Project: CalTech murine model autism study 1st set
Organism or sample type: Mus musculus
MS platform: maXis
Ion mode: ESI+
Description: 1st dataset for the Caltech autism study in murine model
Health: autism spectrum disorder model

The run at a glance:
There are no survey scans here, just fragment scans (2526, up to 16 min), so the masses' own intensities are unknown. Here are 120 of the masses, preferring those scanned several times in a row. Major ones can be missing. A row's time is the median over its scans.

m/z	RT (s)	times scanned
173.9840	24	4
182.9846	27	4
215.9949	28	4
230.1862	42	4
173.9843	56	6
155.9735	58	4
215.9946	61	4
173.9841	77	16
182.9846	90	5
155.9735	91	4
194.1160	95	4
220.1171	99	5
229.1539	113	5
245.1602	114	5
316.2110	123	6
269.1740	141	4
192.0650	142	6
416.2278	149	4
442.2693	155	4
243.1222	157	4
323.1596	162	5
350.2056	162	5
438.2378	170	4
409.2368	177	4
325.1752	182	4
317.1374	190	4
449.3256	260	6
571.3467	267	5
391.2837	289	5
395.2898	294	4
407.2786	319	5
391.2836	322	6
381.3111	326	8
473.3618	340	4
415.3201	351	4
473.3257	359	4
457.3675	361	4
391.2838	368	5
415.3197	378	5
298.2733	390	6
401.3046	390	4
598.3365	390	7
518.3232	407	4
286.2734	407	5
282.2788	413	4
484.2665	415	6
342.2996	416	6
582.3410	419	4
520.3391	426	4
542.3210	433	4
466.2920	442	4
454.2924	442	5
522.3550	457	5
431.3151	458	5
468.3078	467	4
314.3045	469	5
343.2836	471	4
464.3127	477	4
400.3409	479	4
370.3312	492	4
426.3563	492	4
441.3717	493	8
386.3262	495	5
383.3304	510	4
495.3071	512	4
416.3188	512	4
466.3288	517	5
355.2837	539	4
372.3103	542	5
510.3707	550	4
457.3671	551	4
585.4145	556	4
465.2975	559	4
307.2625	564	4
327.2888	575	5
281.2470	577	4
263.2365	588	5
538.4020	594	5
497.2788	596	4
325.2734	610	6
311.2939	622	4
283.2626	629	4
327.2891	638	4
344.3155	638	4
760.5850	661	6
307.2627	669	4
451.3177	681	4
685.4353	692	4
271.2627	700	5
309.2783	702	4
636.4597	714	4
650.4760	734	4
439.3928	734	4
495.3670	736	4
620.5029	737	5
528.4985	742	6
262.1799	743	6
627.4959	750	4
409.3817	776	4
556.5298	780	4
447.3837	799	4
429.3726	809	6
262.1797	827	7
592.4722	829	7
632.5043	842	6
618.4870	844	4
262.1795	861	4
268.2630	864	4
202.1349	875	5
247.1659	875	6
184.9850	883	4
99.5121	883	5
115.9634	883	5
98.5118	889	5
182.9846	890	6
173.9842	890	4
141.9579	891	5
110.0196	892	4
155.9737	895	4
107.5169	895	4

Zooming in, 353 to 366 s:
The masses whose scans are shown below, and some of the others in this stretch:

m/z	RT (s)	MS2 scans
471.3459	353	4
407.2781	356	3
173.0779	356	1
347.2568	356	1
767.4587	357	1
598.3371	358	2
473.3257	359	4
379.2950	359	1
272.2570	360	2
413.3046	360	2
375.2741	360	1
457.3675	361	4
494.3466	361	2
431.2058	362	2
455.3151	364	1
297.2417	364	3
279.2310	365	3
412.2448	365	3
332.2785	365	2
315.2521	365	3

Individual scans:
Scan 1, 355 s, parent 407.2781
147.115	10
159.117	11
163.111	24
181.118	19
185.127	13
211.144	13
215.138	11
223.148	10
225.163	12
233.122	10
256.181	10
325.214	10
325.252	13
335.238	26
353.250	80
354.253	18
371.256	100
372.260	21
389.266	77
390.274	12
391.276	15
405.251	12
C24H39O5+; most likely C24H38O5 as [M+H]+. No structure assigned. (p = 0.75). Class: Steroids and steroid derivatives.
Peak formulas, by exact mass:
- 159.117 = C12H15+
- 163.111 = C11H15O+
- 223.148 = C17H19+
- 325.214 = C22H29O2+
- 325.252 = C23H33O+
- 335.238 = C24H31O+
- 371.256 = C24H35O3+ (loss of 2 H2O)
- 389.266 = C24H37O4+ (loss of H2O)
- 390.274 = C24H38O4+•

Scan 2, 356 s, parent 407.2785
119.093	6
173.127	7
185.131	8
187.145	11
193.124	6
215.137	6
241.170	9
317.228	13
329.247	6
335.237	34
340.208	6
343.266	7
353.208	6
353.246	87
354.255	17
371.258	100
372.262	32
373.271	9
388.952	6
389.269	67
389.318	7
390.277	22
C24H39O5+; most likely C24H38O5 as [M+H]+. No structure assigned. (p = 0.72). Class: Steroids and steroid derivatives.
Peak formulas, by exact mass:
- 185.131 = C14H17+
- 329.247 = C22H33O2+ (loss of C2H6O3)
- 335.237 = C24H31O+
- 353.246 = C24H33O2+ (loss of 3 H2O)
- 354.255 = C24H34O2+•
- 371.258 = C24H35O3+ (loss of 2 H2O)
- 389.269 = C24H37O4+ (loss of H2O)
- 390.277 = C24H38O4+•

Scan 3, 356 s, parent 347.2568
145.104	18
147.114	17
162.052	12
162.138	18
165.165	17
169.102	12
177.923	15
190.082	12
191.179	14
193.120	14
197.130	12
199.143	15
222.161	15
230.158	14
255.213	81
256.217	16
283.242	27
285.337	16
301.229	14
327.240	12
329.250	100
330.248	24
Best ion formula, uncertain: C22H35O3+.

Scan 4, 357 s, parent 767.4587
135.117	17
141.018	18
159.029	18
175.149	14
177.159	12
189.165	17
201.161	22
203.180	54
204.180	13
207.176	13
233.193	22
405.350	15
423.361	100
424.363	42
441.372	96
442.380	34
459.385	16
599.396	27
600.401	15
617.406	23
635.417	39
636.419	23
Likely Soyasaponin IV, CC1(C)CC(O)C2(C)CCC3(C)C(=CCC4C5(C)CCC(OC6OC(C(=O)O)C(O)C(O)C6OC6OCC(O)C(O)C6O)C(C)(CO)C5CCC43C)C2C1 or a close isomer (C41H66O13, [M+H]+). (p = 0.80).
Peak formulas, by exact mass:
- 135.117 = C10H15+
- 141.018 = C6H5O4+
- 159.029 = C6H7O5+
- 203.180 = C15H23+
- 405.350 = C30H45+
- 423.361 = C30H47O+
- 441.372 = C30H49O2+
- 442.380 = C30H50O2+•
- 600.401 = C36H56O7+•
- 635.417 = C36H59O9+
- 636.419 = C36H60O9+•
Structure candidates for C41H66O13 [M+H]+, most likely first:
- Soyasaponin IV, CC1(C)CC(O)C2(C)CCC3(C)C(=CCC4C5(C)CCC(OC6OC(C(=O)O)C(O)C(O)C6OC6OCC(O)C(O)C6O)C(C)(CO)C5CCC43C)C2C1 (0.29)
- CC1(C)CC(O)C2(C)CCC3(C)C(=CCC4C5(C)CCC(OC6OC(C(=O)O)C(O)C(O)C6OC6OC(CO)C(O)C6O)C(C)(CO)C5CCC43C)C2C1 (0.05)
- other (0.66)

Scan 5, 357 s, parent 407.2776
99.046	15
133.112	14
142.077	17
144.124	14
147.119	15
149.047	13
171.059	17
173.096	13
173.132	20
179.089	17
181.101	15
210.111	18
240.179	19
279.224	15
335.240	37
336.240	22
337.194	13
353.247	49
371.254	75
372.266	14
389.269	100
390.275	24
The ion is C24H39O5+.

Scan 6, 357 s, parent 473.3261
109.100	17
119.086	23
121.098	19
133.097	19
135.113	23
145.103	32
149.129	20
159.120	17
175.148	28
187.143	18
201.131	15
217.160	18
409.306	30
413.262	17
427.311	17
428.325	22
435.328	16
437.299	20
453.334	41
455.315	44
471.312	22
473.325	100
The ion is C29H45O5+. Some main peaks are unassigned, so the spectrum may be mixed.

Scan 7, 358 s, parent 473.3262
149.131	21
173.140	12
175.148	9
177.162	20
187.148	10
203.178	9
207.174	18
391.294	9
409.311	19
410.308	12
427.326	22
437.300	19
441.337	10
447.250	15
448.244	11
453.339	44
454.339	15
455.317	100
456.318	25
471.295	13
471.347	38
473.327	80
The ion is C29H45O5+.

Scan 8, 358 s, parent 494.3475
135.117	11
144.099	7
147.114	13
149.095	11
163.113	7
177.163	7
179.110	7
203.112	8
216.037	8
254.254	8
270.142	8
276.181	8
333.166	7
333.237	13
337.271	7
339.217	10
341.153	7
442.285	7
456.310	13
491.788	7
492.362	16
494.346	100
Best ion formula, uncertain: C28H48NO6+. This scan alone may not settle the call.

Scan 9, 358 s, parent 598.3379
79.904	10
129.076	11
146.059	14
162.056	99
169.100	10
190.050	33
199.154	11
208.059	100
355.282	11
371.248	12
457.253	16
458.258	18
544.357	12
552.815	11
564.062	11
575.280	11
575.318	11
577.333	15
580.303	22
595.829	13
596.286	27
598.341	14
Fragments with one fitting formula: 169.100 C13H13+. No formula scored well. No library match.

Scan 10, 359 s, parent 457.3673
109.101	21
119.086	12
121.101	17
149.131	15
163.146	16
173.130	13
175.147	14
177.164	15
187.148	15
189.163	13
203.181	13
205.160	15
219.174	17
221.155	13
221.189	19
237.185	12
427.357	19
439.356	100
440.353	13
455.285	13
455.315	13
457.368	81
The ion is C30H49O3+. (p = 1.00).
Peak formulas, by exact mass:
- 109.101 = C8H13+
- 119.086 = C9H11+
- 121.101 = C9H13+
- 149.131 = C11H17+
- 175.147 = C13H19+
- 177.164 = C13H21+
- 187.148 = C14H19+
- 189.163 = C14H21+
- 219.174 = C15H23O+
- 221.189 = C15H25O+
- 237.185 = C15H25O2+
- 427.357 = C29H47O2+ (loss of CH2O)
- 439.356 = C30H47O2+ (loss of H2O)
- 457.368 = precursor

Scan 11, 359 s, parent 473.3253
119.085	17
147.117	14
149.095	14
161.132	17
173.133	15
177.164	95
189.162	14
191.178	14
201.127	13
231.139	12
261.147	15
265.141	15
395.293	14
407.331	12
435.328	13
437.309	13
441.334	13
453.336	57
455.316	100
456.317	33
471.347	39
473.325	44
Best ion formula, uncertain: C29H45O5+. (p = 0.88).
Peak formulas, by exact mass:
- 119.085 = C9H11+
- 147.117 = C11H15+
- 149.095 = C10H13O+
- 161.132 = C12H17+
- 177.164 = C13H21+
- 191.178 = C14H23+
- 201.127 = C14H17O+
- 261.147 = C16H21O3+
- 265.141 = C15H21O4+
- 395.293 = C27H39O2+ (loss of C2H6O3)
- 455.316 = C29H43O4+ (loss of H2O)
- 473.325 = precursor

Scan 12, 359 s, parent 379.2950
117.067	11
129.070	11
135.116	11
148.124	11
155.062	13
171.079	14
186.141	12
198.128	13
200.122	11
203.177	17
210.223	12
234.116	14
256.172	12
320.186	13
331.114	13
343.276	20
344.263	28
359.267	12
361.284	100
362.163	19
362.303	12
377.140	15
Best ion formula, uncertain: C22H39N2O3+.

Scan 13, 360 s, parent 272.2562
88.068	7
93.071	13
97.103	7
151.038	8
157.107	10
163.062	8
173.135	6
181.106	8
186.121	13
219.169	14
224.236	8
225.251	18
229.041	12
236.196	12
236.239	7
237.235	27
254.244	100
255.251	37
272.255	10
The ion is C16H34NO2+. This scan alone may not settle the call. Some main peaks are unassigned, so the spectrum may be mixed.

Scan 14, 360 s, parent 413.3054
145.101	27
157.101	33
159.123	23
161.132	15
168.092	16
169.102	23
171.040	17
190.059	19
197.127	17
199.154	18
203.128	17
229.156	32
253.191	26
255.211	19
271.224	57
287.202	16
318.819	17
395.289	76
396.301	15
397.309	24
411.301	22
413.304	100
C27H41O3+; most likely C27H40O3 as [M+H]+. No structure assigned.

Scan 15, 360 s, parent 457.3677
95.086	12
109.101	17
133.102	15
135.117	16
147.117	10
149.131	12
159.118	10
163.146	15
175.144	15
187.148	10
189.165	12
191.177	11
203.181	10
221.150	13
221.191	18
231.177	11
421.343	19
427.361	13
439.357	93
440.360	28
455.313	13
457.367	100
The ion is C30H49O3+. This scan alone may not settle the call.

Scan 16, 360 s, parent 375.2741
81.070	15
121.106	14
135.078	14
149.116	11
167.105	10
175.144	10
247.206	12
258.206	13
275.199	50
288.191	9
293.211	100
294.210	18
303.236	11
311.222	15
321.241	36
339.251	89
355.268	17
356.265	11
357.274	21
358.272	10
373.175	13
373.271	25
Best ion formula, uncertain: C20H39O6+. (p = 0.53).
Peak formulas, by exact mass:
- 81.070 = C6H9+
- 149.116 = C7H17O3+
- 247.206 = C17H27O+
- 275.199 = C18H27O2+
- 293.211 = C18H29O3+
- 311.222 = C18H31O4+
- 321.241 = C20H33O3+ (loss of 3 H2O)
- 339.251 = C20H35O4+ (loss of 2 H2O)
Structure candidates for C20H38O6 [M+H]+, most likely first:
- Dimethyl (+/-)-phloionate, COC(=O)CCCCCCCC(O)C(O)CCCCCCCC(=O)OC (0.14)
- other (0.86)

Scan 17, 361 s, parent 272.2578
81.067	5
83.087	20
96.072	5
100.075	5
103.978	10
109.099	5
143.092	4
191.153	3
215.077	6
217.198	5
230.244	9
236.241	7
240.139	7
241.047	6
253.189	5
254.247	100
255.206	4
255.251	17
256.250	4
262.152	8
C16H34NO2+; most likely C16H33NO2 as [M+H]+. No structure assigned. (p = 0.77).
Peak formulas, by exact mass:
- 100.075 = C5H10NO+
- 254.247 = C16H32NO+ (loss of H2O)

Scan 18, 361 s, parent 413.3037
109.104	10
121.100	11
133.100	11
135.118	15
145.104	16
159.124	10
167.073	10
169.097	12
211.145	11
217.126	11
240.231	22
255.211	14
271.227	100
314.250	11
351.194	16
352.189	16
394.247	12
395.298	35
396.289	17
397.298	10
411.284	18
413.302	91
The ion is C27H41O3+.

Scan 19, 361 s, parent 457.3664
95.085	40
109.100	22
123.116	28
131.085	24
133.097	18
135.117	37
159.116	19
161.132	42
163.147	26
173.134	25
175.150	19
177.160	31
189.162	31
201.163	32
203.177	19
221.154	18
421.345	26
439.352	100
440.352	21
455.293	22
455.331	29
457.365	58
The ion is C30H49O3+.

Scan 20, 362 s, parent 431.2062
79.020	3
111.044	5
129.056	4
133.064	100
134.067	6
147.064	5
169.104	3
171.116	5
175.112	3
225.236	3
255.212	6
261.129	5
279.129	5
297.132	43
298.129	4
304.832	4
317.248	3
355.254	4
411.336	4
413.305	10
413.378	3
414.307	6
Best ion formula, uncertain: C24H31O7+. (p = 0.70).
Peak formulas, by exact mass:
- 111.044 = C6H7O2+
- 133.064 = C9H9O+
- 147.064 = C6H11O4+
- 171.116 = C13H15+
- 297.132 = C15H21O6+

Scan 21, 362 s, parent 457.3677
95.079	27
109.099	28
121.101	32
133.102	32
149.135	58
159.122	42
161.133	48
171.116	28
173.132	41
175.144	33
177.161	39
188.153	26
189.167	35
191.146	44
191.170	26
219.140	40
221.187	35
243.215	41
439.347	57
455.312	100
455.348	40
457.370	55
Fragments with one fitting formula: 173.132 C13H17+, 171.116 C13H15+, 161.133 C12H17+, 121.101 C9H13+. No formula scored well. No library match.

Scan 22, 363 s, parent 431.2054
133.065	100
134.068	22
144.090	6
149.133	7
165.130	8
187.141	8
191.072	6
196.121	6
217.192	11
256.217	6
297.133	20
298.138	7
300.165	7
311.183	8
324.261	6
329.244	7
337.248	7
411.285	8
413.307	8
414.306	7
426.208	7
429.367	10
Best ion formula, uncertain: C24H31O7+. (p = 0.81).
Peak formulas, by exact mass:
- 133.065 = C9H9O+
- 149.133 = C11H17+
- 297.133 = C15H21O6+
- 311.183 = C17H27O5+

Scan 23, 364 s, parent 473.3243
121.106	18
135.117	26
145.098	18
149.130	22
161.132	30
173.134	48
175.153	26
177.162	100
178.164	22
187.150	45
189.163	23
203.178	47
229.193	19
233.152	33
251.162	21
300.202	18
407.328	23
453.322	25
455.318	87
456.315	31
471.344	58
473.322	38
Best ion formula, uncertain: C29H45O5+. This scan alone may not settle the call. Some main peaks are unassigned, so the spectrum may be mixed.

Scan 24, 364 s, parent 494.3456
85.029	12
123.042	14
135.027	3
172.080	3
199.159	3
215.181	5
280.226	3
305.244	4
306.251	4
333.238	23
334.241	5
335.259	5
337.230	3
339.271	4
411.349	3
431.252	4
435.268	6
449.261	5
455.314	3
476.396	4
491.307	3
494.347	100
acylcarnitine; CAR 21:4;O2; C28H47NO6; [M+H]+.
Peak formulas, by exact mass:
- 280.226 = C17H30NO2+
- 335.259 = C21H35O3+
- 494.347 = precursor

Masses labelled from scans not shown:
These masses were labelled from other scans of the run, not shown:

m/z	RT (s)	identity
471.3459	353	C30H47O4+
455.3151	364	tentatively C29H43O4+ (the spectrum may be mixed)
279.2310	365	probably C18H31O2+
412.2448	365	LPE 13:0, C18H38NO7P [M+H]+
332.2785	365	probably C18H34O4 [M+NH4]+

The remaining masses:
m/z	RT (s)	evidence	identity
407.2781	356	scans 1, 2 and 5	probably C24H38O5 [M+H]+
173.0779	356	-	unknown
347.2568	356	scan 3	tentatively C22H35O3+
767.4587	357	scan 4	likely Soyasaponin IV or an isomer, C41H66O13 [M+H]+
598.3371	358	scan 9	unknown
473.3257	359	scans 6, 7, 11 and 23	probably C29H45O5+ (the spectrum may be mixed)
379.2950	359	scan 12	tentatively C22H39N2O3+
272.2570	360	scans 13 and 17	probably C16H33NO2 [M+H]+
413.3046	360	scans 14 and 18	probably C27H40O3 [M+H]+
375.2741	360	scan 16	tentatively C20H39O6+
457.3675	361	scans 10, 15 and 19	C30H49O3+
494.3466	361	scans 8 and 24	CAR 21:4;O2, C28H47NO6 [M+H]+
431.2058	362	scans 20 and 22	tentatively C24H31O7+
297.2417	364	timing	probably [M+H-H2O]+ of the molecule that gives 332.2785 (C18H34O4)
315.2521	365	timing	probably [M+H]+ of the molecule that gives 332.2785 (C18H34O4)

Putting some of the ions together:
- At 365 s, 3 masses probably come from one molecule, C18H34O4: 332.2785 [M+NH4]+, 315.2521 [M+H]+ and 297.2417 [M+H-H2O]+.